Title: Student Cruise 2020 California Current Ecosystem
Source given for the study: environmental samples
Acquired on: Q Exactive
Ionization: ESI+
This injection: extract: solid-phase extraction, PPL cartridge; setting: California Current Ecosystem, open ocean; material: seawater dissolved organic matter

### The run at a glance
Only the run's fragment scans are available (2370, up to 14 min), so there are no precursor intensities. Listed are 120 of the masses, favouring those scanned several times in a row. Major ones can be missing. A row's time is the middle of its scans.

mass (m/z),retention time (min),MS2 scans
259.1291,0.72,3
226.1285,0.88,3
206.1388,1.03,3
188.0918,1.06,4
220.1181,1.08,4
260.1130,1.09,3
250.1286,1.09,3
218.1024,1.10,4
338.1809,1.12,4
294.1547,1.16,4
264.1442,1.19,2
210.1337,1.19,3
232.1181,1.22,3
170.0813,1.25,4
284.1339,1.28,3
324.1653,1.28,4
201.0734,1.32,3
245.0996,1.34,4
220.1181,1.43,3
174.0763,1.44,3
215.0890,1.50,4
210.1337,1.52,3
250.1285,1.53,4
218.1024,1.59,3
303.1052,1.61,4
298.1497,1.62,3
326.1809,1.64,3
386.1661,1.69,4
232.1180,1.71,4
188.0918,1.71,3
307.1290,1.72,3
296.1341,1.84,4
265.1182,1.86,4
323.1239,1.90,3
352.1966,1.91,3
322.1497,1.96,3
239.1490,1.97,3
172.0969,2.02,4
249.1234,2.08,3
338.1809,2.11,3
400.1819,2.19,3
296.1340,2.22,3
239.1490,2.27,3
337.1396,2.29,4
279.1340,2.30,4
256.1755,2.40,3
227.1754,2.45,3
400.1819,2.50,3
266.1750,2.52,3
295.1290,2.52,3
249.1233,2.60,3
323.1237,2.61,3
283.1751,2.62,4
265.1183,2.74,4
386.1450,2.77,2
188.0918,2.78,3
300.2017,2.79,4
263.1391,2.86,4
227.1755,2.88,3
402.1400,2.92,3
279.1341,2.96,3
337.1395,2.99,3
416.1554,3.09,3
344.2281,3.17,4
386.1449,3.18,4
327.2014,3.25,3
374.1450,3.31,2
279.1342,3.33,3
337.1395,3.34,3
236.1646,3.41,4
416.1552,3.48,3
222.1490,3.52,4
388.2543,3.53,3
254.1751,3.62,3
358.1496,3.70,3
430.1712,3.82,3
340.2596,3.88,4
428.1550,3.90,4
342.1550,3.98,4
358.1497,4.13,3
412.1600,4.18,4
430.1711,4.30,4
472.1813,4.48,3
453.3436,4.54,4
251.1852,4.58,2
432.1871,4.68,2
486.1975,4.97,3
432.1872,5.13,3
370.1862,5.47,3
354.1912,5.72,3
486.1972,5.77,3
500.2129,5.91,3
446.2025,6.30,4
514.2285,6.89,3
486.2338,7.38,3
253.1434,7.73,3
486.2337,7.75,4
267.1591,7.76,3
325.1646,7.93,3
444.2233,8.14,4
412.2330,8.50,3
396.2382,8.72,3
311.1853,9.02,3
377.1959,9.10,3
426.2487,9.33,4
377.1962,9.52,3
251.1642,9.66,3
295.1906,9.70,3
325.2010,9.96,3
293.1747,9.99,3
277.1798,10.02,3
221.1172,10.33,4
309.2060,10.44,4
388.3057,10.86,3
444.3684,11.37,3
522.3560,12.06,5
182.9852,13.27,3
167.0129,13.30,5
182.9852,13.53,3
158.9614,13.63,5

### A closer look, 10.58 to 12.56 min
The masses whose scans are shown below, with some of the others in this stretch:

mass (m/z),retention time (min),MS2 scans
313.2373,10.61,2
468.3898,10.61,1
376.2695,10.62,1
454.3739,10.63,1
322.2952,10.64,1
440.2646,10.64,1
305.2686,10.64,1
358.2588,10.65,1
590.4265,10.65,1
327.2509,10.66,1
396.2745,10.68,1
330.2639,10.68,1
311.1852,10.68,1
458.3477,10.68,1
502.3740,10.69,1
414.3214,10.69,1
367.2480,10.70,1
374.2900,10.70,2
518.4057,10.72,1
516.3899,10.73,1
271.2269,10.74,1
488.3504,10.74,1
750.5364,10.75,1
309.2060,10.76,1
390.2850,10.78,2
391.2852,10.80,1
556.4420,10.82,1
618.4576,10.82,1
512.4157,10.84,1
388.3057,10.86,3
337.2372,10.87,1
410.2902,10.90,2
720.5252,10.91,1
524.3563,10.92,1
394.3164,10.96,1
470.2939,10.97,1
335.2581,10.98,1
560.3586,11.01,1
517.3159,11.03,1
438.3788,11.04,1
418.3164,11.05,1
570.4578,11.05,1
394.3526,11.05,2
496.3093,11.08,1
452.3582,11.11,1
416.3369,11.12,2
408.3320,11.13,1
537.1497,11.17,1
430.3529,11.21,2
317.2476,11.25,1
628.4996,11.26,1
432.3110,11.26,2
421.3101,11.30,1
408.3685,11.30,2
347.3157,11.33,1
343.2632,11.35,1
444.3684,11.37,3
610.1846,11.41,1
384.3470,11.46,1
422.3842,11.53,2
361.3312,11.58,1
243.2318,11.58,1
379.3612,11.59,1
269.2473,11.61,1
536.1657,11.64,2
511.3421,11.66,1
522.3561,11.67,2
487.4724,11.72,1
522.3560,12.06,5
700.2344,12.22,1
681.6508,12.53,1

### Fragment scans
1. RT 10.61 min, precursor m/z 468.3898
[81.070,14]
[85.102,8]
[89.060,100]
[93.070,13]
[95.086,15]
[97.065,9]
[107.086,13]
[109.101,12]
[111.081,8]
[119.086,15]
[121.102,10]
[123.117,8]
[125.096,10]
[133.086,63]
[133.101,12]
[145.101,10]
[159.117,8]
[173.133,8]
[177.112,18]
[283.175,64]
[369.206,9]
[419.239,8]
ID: Best ion formula, uncertain: C24H54NO7+.
Structure candidates for C24H50O7 [M+NH4]+, most likely first:
  Hexaethylene glycol monododecyl ether, CCCCCCCCCCCCOCCOCCOCCOCCOCCOCCO: 18%
  none of these: 82%
Peak assignments:
  81.070 C6H9+
  85.102 C6H13+
  93.070 C7H9+
  95.086 C7H11+
  97.065 C6H9O+
  107.086 C8H11+
  109.101 C8H13+
  111.081 C7H11O+
  119.086 C9H11+
  121.102 C9H13+
  123.117 C9H15+
  125.096 C8H13O+
  133.101 C10H13+
  145.101 C11H13+
  159.117 C12H15+
  173.133 C13H17+
  283.175 C12H27O7+

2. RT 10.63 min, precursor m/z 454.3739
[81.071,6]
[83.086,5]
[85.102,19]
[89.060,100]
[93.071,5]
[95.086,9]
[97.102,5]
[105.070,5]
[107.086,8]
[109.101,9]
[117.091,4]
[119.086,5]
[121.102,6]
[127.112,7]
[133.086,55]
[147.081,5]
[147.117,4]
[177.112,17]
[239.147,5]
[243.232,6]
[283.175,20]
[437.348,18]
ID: [M+NH4]+ of C23H48O7; a weak lead is CCCCCCCCCCCOCCOCCOCCOCCOCCOCCO or something close to it.
Peak assignments:
  81.071 C6H9+
  83.086 C6H11+
  85.102 C6H13+
  89.060 C4H9O2+
  93.071 C7H9+
  95.086 C7H11+
  97.102 C7H13+
  105.070 C8H9+
  107.086 C8H11+
  109.101 C8H13+
  117.091 C6H13O2+
  119.086 C9H11+
  121.102 C9H13+
  127.112 C8H15O+
  133.086 C6H13O3+
  147.081 C10H11O+
  147.117 C11H15+
  177.112 C8H17O4+
  243.232 C15H31O2+
  283.175 C12H27O7+
  437.348 C23H49O7+ loss of NH3

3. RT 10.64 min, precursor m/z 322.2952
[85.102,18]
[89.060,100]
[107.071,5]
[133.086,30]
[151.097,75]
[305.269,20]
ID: [M+NH4]+ of C17H36O4; a weak lead is 2-[2-(2-undecoxyethoxy)ethoxy]ethanol, CCCCCCCCCCCOCCOCCOCCO or something close to it.
Peak assignments:
  85.102 C6H13+
  107.071 C4H11O3+
  151.097 C6H15O4+

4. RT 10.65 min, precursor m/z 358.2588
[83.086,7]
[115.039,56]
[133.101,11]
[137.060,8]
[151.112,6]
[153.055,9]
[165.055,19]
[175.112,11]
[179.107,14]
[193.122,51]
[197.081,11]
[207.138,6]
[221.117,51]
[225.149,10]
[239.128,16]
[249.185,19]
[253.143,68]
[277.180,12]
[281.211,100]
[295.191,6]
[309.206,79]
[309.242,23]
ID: Ion C19H36NO5+, likely [M+NH4]+ of C19H32O5; structure open.
Peak assignments:
  83.086 C6H11+
  115.039 C5H7O3+
  133.101 C10H13+
  137.060 C8H9O2+
  151.112 C10H15O+
  153.055 C8H9O3+
  165.055 C9H9O3+
  175.112 C12H15O+
  179.107 C11H15O2+
  193.122 C12H17O2+
  225.149 C13H21O3+
  249.185 C16H25O2+
  277.180 C17H25O3+
  281.211 C17H29O3+ loss of C2H7NO2
  295.191 C17H27O4+

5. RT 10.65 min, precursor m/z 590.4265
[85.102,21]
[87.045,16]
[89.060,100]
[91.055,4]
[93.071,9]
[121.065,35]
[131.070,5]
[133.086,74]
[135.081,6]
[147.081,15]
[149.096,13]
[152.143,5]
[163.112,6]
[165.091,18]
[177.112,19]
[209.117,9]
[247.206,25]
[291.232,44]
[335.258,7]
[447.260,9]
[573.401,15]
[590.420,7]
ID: [M+NH4]+ of C31H56O9; a weak lead is CCCCCCCCCc1ccc(OCCOCCOCCOCCOCCOCCOCCOCCO)cc1 or something close to it.
Structure candidates for C31H56O9 [M+NH4]+, most likely first:
  CCCCCCCCCc1ccc(OCCOCCOCCOCCOCCOCCOCCOCCO)cc1: 30%
  CCCCCCC(C)(C)c1ccc(OCCOCCOCCOCCOCCOCCOCCOCCO)cc1: 20%
  none of these: 50%
Peak assignments:
  85.102 C6H13+
  87.045 C4H7O2+
  91.055 C7H7+
  93.071 C7H9+
  121.065 C8H9O+
  131.070 C6H11O3+
  135.081 C9H11O+
  147.081 C10H11O+
  149.096 C10H13O+
  152.143 C10H18N+
  163.112 C11H15O+
  165.091 C10H13O2+
  209.117 C12H17O3+
  247.206 C17H27O+
  291.232 C19H31O2+
  447.260 C22H39O9+
  573.401 C31H57O9+ loss of NH3

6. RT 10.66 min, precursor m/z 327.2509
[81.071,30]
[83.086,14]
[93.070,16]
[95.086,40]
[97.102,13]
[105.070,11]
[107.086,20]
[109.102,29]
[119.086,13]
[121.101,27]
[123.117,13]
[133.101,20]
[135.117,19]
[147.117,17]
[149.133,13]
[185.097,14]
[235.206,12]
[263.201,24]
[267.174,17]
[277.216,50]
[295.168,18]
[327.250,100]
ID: Elutes with scan 3, and the two masses fit one molecule, C17H36O4, as [M+NH4]+ there and [M+Na]+ here. That would make the ion C17H36NaO4+.
Peak assignments:
  81.071 C6H9+
  83.086 C6H11+
  93.070 C7H9+
  95.086 C7H11+
  97.102 C7H13+
  105.070 C8H9+
  107.086 C8H11+
  109.102 C8H13+
  119.086 C9H11+
  121.101 C9H13+
  123.117 C9H15+
  133.101 C10H13+
  135.117 C10H15+
  147.117 C11H15+
  149.133 C11H17+
  235.206 C16H27O+
  327.250 C17H36NaO4+ (precursor)

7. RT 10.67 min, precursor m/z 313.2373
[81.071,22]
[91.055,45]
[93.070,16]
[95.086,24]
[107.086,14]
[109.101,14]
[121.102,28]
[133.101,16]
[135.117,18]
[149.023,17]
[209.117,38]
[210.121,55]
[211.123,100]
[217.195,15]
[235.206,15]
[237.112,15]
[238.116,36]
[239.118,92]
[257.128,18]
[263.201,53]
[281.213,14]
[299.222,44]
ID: Ion C18H33O4+, likely [M+H]+ of C18H32O4; structure open. A better scan would help confirm this.
Peak assignments:
  81.071 C6H9+
  91.055 C7H7+
  93.070 C7H9+
  95.086 C7H11+
  107.086 C8H11+
  109.101 C8H13+
  121.102 C9H13+
  133.101 C10H13+
  135.117 C10H15+
  217.195 C16H25+
  235.206 C16H27O+ loss of C2H6O3
  263.201 C17H27O2+
  299.222 C17H31O4+ loss of CH2

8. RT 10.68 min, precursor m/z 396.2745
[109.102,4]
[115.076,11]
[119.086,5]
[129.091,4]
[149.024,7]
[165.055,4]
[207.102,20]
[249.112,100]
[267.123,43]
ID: Best ion formula, uncertain: C22H38NO5+. Much of the strong signal is not assigned to this ion.

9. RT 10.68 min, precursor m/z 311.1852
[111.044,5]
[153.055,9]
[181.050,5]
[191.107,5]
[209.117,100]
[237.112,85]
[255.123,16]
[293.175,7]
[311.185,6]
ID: Best ion formula, uncertain: C17H27O5+.
Peak assignments:
  111.044 C6H7O2+
  153.055 C8H9O3+
  181.050 C9H9O4+
  191.107 C12H15O2+
  209.117 C12H17O3+
  237.112 C13H17O4+ loss of C4H10O
  255.123 C13H19O5+ loss of C4H8
  293.175 C17H25O4+ loss of H2O
  311.185 C17H27O5+ (precursor)

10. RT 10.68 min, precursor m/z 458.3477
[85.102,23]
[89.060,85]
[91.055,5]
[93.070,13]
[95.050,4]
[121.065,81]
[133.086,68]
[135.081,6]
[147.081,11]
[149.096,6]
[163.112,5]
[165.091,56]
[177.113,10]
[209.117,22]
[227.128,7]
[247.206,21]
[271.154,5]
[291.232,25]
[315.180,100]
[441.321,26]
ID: Ion C25H48NO6+, likely [M+NH4]+ of C25H44O6; structure open.
Structure candidates for C25H44O6 [M+NH4]+, most likely first:
  CCCCCCC(C)(C)c1ccc(OCCOCCOCCOCCOCCO)cc1: 28%
  CCCCCCCCCc1ccc(OCCOCCOCCOCCOCCO)cc1: 14%
  none of these: 58%
Peak assignments:
  85.102 C6H13+
  91.055 C7H7+
  93.070 C7H9+
  95.050 C6H7O+
  121.065 C8H9O+
  135.081 C9H11O+
  147.081 C10H11O+
  149.096 C10H13O+
  163.112 C11H15O+
  165.091 C10H13O2+
  209.117 C12H17O3+
  227.128 C12H19O4+
  247.206 C17H27O+
  271.154 C14H23O5+
  315.180 C16H27O6+
  441.321 C25H45O6+ loss of NH3

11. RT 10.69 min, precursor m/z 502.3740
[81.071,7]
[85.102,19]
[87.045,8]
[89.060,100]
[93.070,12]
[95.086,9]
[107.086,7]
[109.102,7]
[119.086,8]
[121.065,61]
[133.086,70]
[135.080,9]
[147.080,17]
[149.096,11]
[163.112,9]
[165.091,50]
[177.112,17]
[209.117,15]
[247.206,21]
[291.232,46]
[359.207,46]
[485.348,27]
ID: Ion C27H52NO7+, likely [M+NH4]+ of C27H48O7; structure open. Class: Benzene and substituted derivatives.
Structure candidates for C27H48O7 [M+NH4]+, most likely first:
  CCCCCCC(C)(C)c1ccc(OCCOCCOCCOCCOCCOCCO)cc1: 21%
  CCCCCCCCCc1ccc(OCCOCCOCCOCCOCCOCCO)cc1: 14%
  none of these: 65%
Peak assignments:
  81.071 C6H9+
  85.102 C6H13+
  87.045 C4H7O2+
  93.070 C7H9+
  95.086 C7H11+
  107.086 C8H11+
  109.102 C8H13+
  119.086 C9H11+
  121.065 C8H9O+
  135.080 C9H11O+
  147.080 C10H11O+
  149.096 C10H13O+
  163.112 C11H15O+
  165.091 C10H13O2+
  247.206 C17H27O+
  359.207 C18H31O7+
  485.348 C27H49O7+ loss of NH3

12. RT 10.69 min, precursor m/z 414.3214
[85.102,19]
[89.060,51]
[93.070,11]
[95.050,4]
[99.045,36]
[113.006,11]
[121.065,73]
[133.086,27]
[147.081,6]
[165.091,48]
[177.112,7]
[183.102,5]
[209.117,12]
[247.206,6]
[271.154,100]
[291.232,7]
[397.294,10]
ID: Ion C23H44NO5+, likely [M+NH4]+ of C23H40O5; structure open.
Peak assignments:
  85.102 C6H13+
  93.070 C7H9+
  95.050 C6H7O+
  99.045 C5H7O2+
  121.065 C8H9O+
  147.081 C10H11O+
  165.091 C10H13O2+
  183.102 C10H15O3+
  209.117 C12H17O3+
  271.154 C14H23O5+

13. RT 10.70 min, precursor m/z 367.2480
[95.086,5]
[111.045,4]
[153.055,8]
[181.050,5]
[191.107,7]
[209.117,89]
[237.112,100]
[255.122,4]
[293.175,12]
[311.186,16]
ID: Ion C21H35O5+, likely [M+H]+ of C21H34O5; structure open.
Peak assignments:
  95.086 C7H11+
  111.045 C6H7O2+
  153.055 C8H9O3+
  181.050 C9H9O4+
  191.107 C12H15O2+
  209.117 C12H17O3+
  237.112 C13H17O4+
  293.175 C17H25O4+ loss of C4H10O
  311.186 C17H27O5+ loss of C4H8

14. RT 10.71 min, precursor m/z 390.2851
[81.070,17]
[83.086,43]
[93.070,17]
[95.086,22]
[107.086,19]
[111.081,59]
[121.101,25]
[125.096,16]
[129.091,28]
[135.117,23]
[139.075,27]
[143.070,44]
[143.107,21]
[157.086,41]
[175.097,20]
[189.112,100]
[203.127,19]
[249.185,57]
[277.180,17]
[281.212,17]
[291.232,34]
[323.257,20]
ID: Ion C20H40NO6+, likely [M+NH4]+ of C20H36O6; structure open.
Peak assignments:
  81.070 C6H9+
  83.086 C6H11+
  93.070 C7H9+
  95.086 C7H11+
  107.086 C8H11+
  111.081 C7H11O+
  121.101 C9H13+
  125.096 C8H13O+
  129.091 C7H13O2+
  135.117 C10H15+
  139.075 C8H11O2+
  143.070 C7H11O3+
  143.107 C8H15O2+
  157.086 C8H13O3+
  175.097 C8H15O4+
  189.112 C9H17O4+
  277.180 C17H25O3+
  281.212 C17H29O3+

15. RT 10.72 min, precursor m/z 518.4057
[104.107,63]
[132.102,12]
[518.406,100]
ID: [M+H]+ of C28H55NO7; a weak lead is LDGCC 18:0, CCCCCCCCCCCCCCCCCC(=O)OCC(O)COC(OCC[N+](C)(C)C)C(=O)[O-] or something close to it.
Peak assignments:
  104.107 C5H14NO+
  132.102 C6H14NO2+
  518.406 C28H56NO7+ (precursor)

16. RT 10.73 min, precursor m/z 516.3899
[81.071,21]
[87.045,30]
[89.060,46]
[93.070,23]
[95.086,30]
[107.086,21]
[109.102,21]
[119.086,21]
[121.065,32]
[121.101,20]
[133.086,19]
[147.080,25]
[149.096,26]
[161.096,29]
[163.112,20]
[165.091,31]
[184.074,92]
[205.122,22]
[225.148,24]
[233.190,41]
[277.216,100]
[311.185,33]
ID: Fragments with one fitting formula: 163.112 C11H15O+, 161.096 C11H13O+, 149.096 C10H13O+, 133.086 C6H13O3+, 121.101 C9H13+, 121.065 C8H9O+, 119.086 C9H11+, 109.102 C8H13+, 107.086 C8H11+, 95.086 C7H11+, 93.070 C7H9+, 89.060 C4H9O2+, 87.045 C4H7O2+, 81.071 C6H9+.

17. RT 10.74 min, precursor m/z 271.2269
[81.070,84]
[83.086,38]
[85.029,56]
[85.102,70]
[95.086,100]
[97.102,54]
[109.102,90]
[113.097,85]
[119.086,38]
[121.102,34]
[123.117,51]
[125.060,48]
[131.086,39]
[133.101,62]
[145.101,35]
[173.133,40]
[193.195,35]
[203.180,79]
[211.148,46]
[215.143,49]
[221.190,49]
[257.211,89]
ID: Ion C16H31O3+, likely [M+H]+ of C16H30O3; structure open.
Structure candidates for C16H30O3 [M+H]+, most likely first:
  methyl 9-oxopentadecanoate, CCCCCCC(=O)CCCCCCCC(=O)OC: 15%
  none of these: 85%
Peak assignments:
  81.070 C6H9+
  83.086 C6H11+
  85.029 C4H5O2+
  85.102 C6H13+
  95.086 C7H11+
  97.102 C7H13+
  109.102 C8H13+
  113.097 C7H13O+
  119.086 C9H11+
  121.102 C9H13+
  123.117 C9H15+
  125.060 C7H9O2+
  131.086 C10H11+
  133.101 C10H13+
  145.101 C11H13+
  173.133 C13H17+
  193.195 C14H25+ loss of C2H6O3
  203.180 C15H23+
  221.190 C15H25O+
  257.211 C15H29O3+ loss of CH2

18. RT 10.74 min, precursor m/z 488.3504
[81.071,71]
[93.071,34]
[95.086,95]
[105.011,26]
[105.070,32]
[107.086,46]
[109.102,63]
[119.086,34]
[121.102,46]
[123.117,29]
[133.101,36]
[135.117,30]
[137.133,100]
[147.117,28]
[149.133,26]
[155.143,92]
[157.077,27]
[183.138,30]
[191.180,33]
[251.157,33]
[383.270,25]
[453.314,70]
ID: Tentative formulas, best first: C26H51NO5P+ 0.29. Neutral losses: H2O + NH3 to 453.314. Fragments with one fitting formula: 157.077 C10H9N2+, 155.143 C10H19O+, 149.133 C11H17+, 147.117 C11H15+, 137.133 C10H17+, 135.117 C10H15+, 123.117 C9H15+, 121.102 C9H13+, 119.086 C9H11+, 109.102 C8H13+, 107.086 C8H11+, 105.070 C8H9+, 95.086 C7H11+, 93.071 C7H9+, 81.071 C6H9+.

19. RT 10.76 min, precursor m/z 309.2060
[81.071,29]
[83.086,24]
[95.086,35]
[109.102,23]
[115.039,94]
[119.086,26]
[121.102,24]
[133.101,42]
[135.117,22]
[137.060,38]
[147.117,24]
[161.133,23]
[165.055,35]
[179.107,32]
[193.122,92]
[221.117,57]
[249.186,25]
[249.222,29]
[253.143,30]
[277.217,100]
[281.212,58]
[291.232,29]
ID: Ion formula C18H29O4+; adduct and structure open.
Peak assignments:
  81.071 C6H9+
  83.086 C6H11+
  95.086 C7H11+
  109.102 C8H13+
  115.039 C5H7O3+
  119.086 C9H11+
  121.102 C9H13+
  133.101 C10H13+
  135.117 C10H15+
  137.060 C8H9O2+
  147.117 C11H15+
  161.133 C12H17+
  165.055 C9H9O3+
  179.107 C11H15O2+
  193.122 C12H17O2+
  221.117 C13H17O3+ loss of C5H12O
  249.186 C16H25O2+ loss of C2H4O2
  281.212 C17H29O3+ loss of CO

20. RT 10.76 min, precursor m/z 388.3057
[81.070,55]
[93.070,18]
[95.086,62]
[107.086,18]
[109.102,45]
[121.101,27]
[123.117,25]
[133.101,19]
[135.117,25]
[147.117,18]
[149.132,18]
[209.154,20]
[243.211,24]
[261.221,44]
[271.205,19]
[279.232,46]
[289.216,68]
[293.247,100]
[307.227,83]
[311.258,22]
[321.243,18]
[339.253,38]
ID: Ion C21H42NO5+, likely [M+NH4]+ of C21H38O5; structure open.
Peak assignments:
  81.070 C6H9+
  93.070 C7H9+
  95.086 C7H11+
  107.086 C8H11+
  109.102 C8H13+
  121.101 C9H13+
  123.117 C9H15+
  133.101 C10H13+
  135.117 C10H15+
  147.117 C11H15+
  149.132 C11H17+
  209.154 C13H21O2+
  243.211 C18H27+
  279.232 C18H31O2+
  289.216 C19H29O2+
  321.243 C20H33O3+

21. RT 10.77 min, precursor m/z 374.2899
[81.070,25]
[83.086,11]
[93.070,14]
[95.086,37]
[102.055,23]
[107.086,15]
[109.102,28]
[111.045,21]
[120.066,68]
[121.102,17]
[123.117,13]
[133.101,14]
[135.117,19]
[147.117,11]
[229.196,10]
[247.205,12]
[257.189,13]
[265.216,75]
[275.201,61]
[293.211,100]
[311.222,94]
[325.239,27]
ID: Best ion formula, uncertain: C20H40NO5+. A better scan would help confirm this.
Peak assignments:
  81.070 C6H9+
  83.086 C6H11+
  93.070 C7H9+
  95.086 C7H11+
  107.086 C8H11+
  109.102 C8H13+
  111.045 C6H7O2+
  121.102 C9H13+
  123.117 C9H15+
  133.101 C10H13+
  135.117 C10H15+
  147.117 C11H15+
  229.196 C17H25+
  265.216 C17H29O2+
  275.201 C18H27O2+
  293.211 C18H29O3+
  325.239 C19H33O4+

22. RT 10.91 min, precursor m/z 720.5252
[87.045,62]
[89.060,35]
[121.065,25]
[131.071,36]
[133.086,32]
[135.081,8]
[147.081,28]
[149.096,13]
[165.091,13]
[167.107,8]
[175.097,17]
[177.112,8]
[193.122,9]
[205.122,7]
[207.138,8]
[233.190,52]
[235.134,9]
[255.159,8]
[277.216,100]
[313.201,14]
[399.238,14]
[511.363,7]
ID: Ion C38H74NO11+, likely [M+NH4]+ of C38H70O11; structure open.
Peak assignments:
  87.045 C4H7O2+
  121.065 C8H9O+
  131.071 C6H11O3+
  135.081 C9H11O+
  147.081 C10H11O+
  149.096 C10H13O+
  165.091 C10H13O2+
  167.107 C10H15O2+
  175.097 C8H15O4+
  193.122 C12H17O2+
  205.122 C13H17O2+
  207.138 C13H19O2+
  233.190 C16H25O+
  235.134 C14H19O3+

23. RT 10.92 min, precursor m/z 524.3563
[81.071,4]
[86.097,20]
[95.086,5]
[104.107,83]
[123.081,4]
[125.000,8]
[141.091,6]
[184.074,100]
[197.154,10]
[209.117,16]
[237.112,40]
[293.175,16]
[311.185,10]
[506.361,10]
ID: Fragments with one fitting formula: 104.107 C5H14NO+, 95.086 C7H11+, 86.097 C5H12N+.

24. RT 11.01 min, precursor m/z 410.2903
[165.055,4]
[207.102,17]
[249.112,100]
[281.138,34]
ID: Best ion formula, uncertain: C23H40NO5+. A better scan would help confirm this. Much of the strong signal is not assigned to this ion.

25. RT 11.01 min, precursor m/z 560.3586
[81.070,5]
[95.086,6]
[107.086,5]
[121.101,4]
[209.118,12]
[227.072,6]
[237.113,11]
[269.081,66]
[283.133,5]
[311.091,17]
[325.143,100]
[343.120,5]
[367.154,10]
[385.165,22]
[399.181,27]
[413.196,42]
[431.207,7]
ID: Ion C32H50NO7+, likely [M+NH4]+ of C32H46O7; structure open. Much of the strong signal is not assigned to this ion.

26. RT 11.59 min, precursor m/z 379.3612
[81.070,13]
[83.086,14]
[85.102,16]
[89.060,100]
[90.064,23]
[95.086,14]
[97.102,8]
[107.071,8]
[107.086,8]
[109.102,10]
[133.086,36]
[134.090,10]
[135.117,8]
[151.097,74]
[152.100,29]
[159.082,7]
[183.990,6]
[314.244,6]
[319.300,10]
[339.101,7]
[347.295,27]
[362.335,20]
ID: Ion C21H48NO4+, likely [M+NH4]+ of C21H44O4; structure open. The selected precursor is its M+1 isotope peak.

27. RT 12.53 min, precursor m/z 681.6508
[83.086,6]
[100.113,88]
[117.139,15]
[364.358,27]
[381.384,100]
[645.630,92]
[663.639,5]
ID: Ion formula C42H85N2O4+; adduct and structure open.
Peak assignments:
  83.086 C6H11+
  100.113 C6H14N+
  117.139 C6H17N2+
  645.630 C42H81N2O2+ loss of 2 H2O

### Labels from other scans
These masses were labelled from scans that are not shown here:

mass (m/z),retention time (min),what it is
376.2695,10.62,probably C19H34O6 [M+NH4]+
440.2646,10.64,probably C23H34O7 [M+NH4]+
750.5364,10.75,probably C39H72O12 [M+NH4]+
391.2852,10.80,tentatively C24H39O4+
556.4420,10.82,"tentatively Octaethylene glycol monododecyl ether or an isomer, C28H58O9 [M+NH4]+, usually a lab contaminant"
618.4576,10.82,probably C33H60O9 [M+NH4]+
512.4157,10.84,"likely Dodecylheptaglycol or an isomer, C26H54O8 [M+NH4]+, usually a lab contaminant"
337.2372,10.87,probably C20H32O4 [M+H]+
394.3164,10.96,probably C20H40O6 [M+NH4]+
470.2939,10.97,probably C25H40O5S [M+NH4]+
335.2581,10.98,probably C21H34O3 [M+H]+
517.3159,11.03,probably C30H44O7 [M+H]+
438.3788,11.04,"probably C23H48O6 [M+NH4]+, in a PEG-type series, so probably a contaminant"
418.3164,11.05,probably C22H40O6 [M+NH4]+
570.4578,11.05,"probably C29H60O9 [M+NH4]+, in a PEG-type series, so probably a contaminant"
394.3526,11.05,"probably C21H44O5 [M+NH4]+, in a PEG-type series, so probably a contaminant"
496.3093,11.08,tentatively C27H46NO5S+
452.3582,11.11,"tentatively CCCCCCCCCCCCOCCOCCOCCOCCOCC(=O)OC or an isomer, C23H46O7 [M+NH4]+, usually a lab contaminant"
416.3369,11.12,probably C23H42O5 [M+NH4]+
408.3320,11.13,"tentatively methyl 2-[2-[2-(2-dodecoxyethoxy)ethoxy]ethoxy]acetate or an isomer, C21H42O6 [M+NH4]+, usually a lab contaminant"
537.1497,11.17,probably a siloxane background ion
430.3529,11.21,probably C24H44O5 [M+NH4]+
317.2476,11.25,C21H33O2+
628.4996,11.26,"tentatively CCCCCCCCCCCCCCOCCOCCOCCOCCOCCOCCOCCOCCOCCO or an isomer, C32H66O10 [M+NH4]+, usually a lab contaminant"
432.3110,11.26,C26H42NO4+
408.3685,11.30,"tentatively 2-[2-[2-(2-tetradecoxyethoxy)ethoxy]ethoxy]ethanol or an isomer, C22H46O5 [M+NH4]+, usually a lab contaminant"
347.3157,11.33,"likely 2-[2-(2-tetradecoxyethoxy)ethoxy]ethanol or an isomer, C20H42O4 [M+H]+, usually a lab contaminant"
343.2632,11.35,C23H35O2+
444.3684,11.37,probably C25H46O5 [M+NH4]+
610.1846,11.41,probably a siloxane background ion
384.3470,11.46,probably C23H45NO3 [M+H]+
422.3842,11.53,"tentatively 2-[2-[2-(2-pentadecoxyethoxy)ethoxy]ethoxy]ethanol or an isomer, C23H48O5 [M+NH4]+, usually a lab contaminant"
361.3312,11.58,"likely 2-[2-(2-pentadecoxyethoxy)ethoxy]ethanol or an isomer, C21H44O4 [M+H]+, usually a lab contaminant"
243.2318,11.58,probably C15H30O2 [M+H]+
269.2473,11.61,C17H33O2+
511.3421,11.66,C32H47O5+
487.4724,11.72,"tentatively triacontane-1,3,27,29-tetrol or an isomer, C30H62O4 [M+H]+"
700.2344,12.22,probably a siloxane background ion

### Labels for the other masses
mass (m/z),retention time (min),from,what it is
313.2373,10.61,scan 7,probably C18H32O4 [M+H]+
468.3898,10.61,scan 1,"tentatively C24H54NO7+, in a PEG-type series, so probably a contaminant"
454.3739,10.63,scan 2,"tentatively CCCCCCCCCCCOCCOCCOCCOCCOCCOCCO or an isomer, C23H48O7 [M+NH4]+, usually a lab contaminant"
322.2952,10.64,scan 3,"tentatively 2-[2-(2-undecoxyethoxy)ethoxy]ethanol or an isomer, C17H36O4 [M+NH4]+, usually a lab contaminant"
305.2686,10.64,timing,"probably [M+H]+ of the molecule that gives 322.2952 (tentatively 2-[2-(2-undecoxyethoxy)ethoxy]ethanol or an isomer), usually a lab contaminant"
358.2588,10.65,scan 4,probably C19H32O5 [M+NH4]+
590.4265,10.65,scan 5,"tentatively CCCCCCCCCc1ccc(OCCOCCOCCOCCOCCOCCOCCOCCO)cc1 or an isomer, C31H56O9 [M+NH4]+, usually a lab contaminant"
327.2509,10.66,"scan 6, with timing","probably [M+Na]+ of the molecule that gives 322.2952 (tentatively 2-[2-(2-undecoxyethoxy)ethoxy]ethanol or an isomer), usually a lab contaminant"
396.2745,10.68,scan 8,tentatively C22H38NO5+ (the spectrum may be mixed)
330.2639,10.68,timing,probably [M+NH4]+ of the molecule that gives 313.2373 (C18H32O4)
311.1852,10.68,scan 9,tentatively C17H27O5+
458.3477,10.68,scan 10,probably C25H44O6 [M+NH4]+
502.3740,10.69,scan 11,probably C27H48O7 [M+NH4]+
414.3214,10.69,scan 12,probably C23H40O5 [M+NH4]+
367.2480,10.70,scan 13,probably C21H34O5 [M+H]+
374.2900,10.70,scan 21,tentatively C20H40NO5+
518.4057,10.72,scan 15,"tentatively LDGCC 18:0 or an isomer, C28H55NO7 [M+H]+"
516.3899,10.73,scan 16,unlabelled
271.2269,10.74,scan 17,probably C16H30O3 [M+H]+
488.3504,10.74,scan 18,unlabelled
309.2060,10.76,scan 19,C18H29O4+
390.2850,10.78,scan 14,probably C20H36O6 [M+NH4]+
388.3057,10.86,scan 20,probably C21H38O5 [M+NH4]+
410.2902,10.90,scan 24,tentatively C23H40NO5+ (the spectrum may be mixed)
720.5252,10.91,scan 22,probably C38H70O11 [M+NH4]+
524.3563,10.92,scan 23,unlabelled
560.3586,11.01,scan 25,probably C32H46O7 [M+NH4]+ (the spectrum may be mixed)
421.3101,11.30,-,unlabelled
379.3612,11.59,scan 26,perhaps an isotope peak of C21H48NO4+
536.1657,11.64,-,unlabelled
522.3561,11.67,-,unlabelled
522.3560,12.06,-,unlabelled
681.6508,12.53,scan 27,C42H85N2O4+

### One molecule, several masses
- At 10.61 min, 2 masses probably come from one molecule, C18H32O4: 313.2373 [M+H]+ and 330.2639 [M+NH4]+.
- At 10.64 min, 3 masses probably come from one molecule, tentatively 2-[2-(2-undecoxyethoxy)ethoxy]ethanol or an isomer (C17H36O4), usually a lab contaminant: 322.2952 [M+NH4]+, 305.2686 [M+H]+ and 327.2509 [M+Na]+.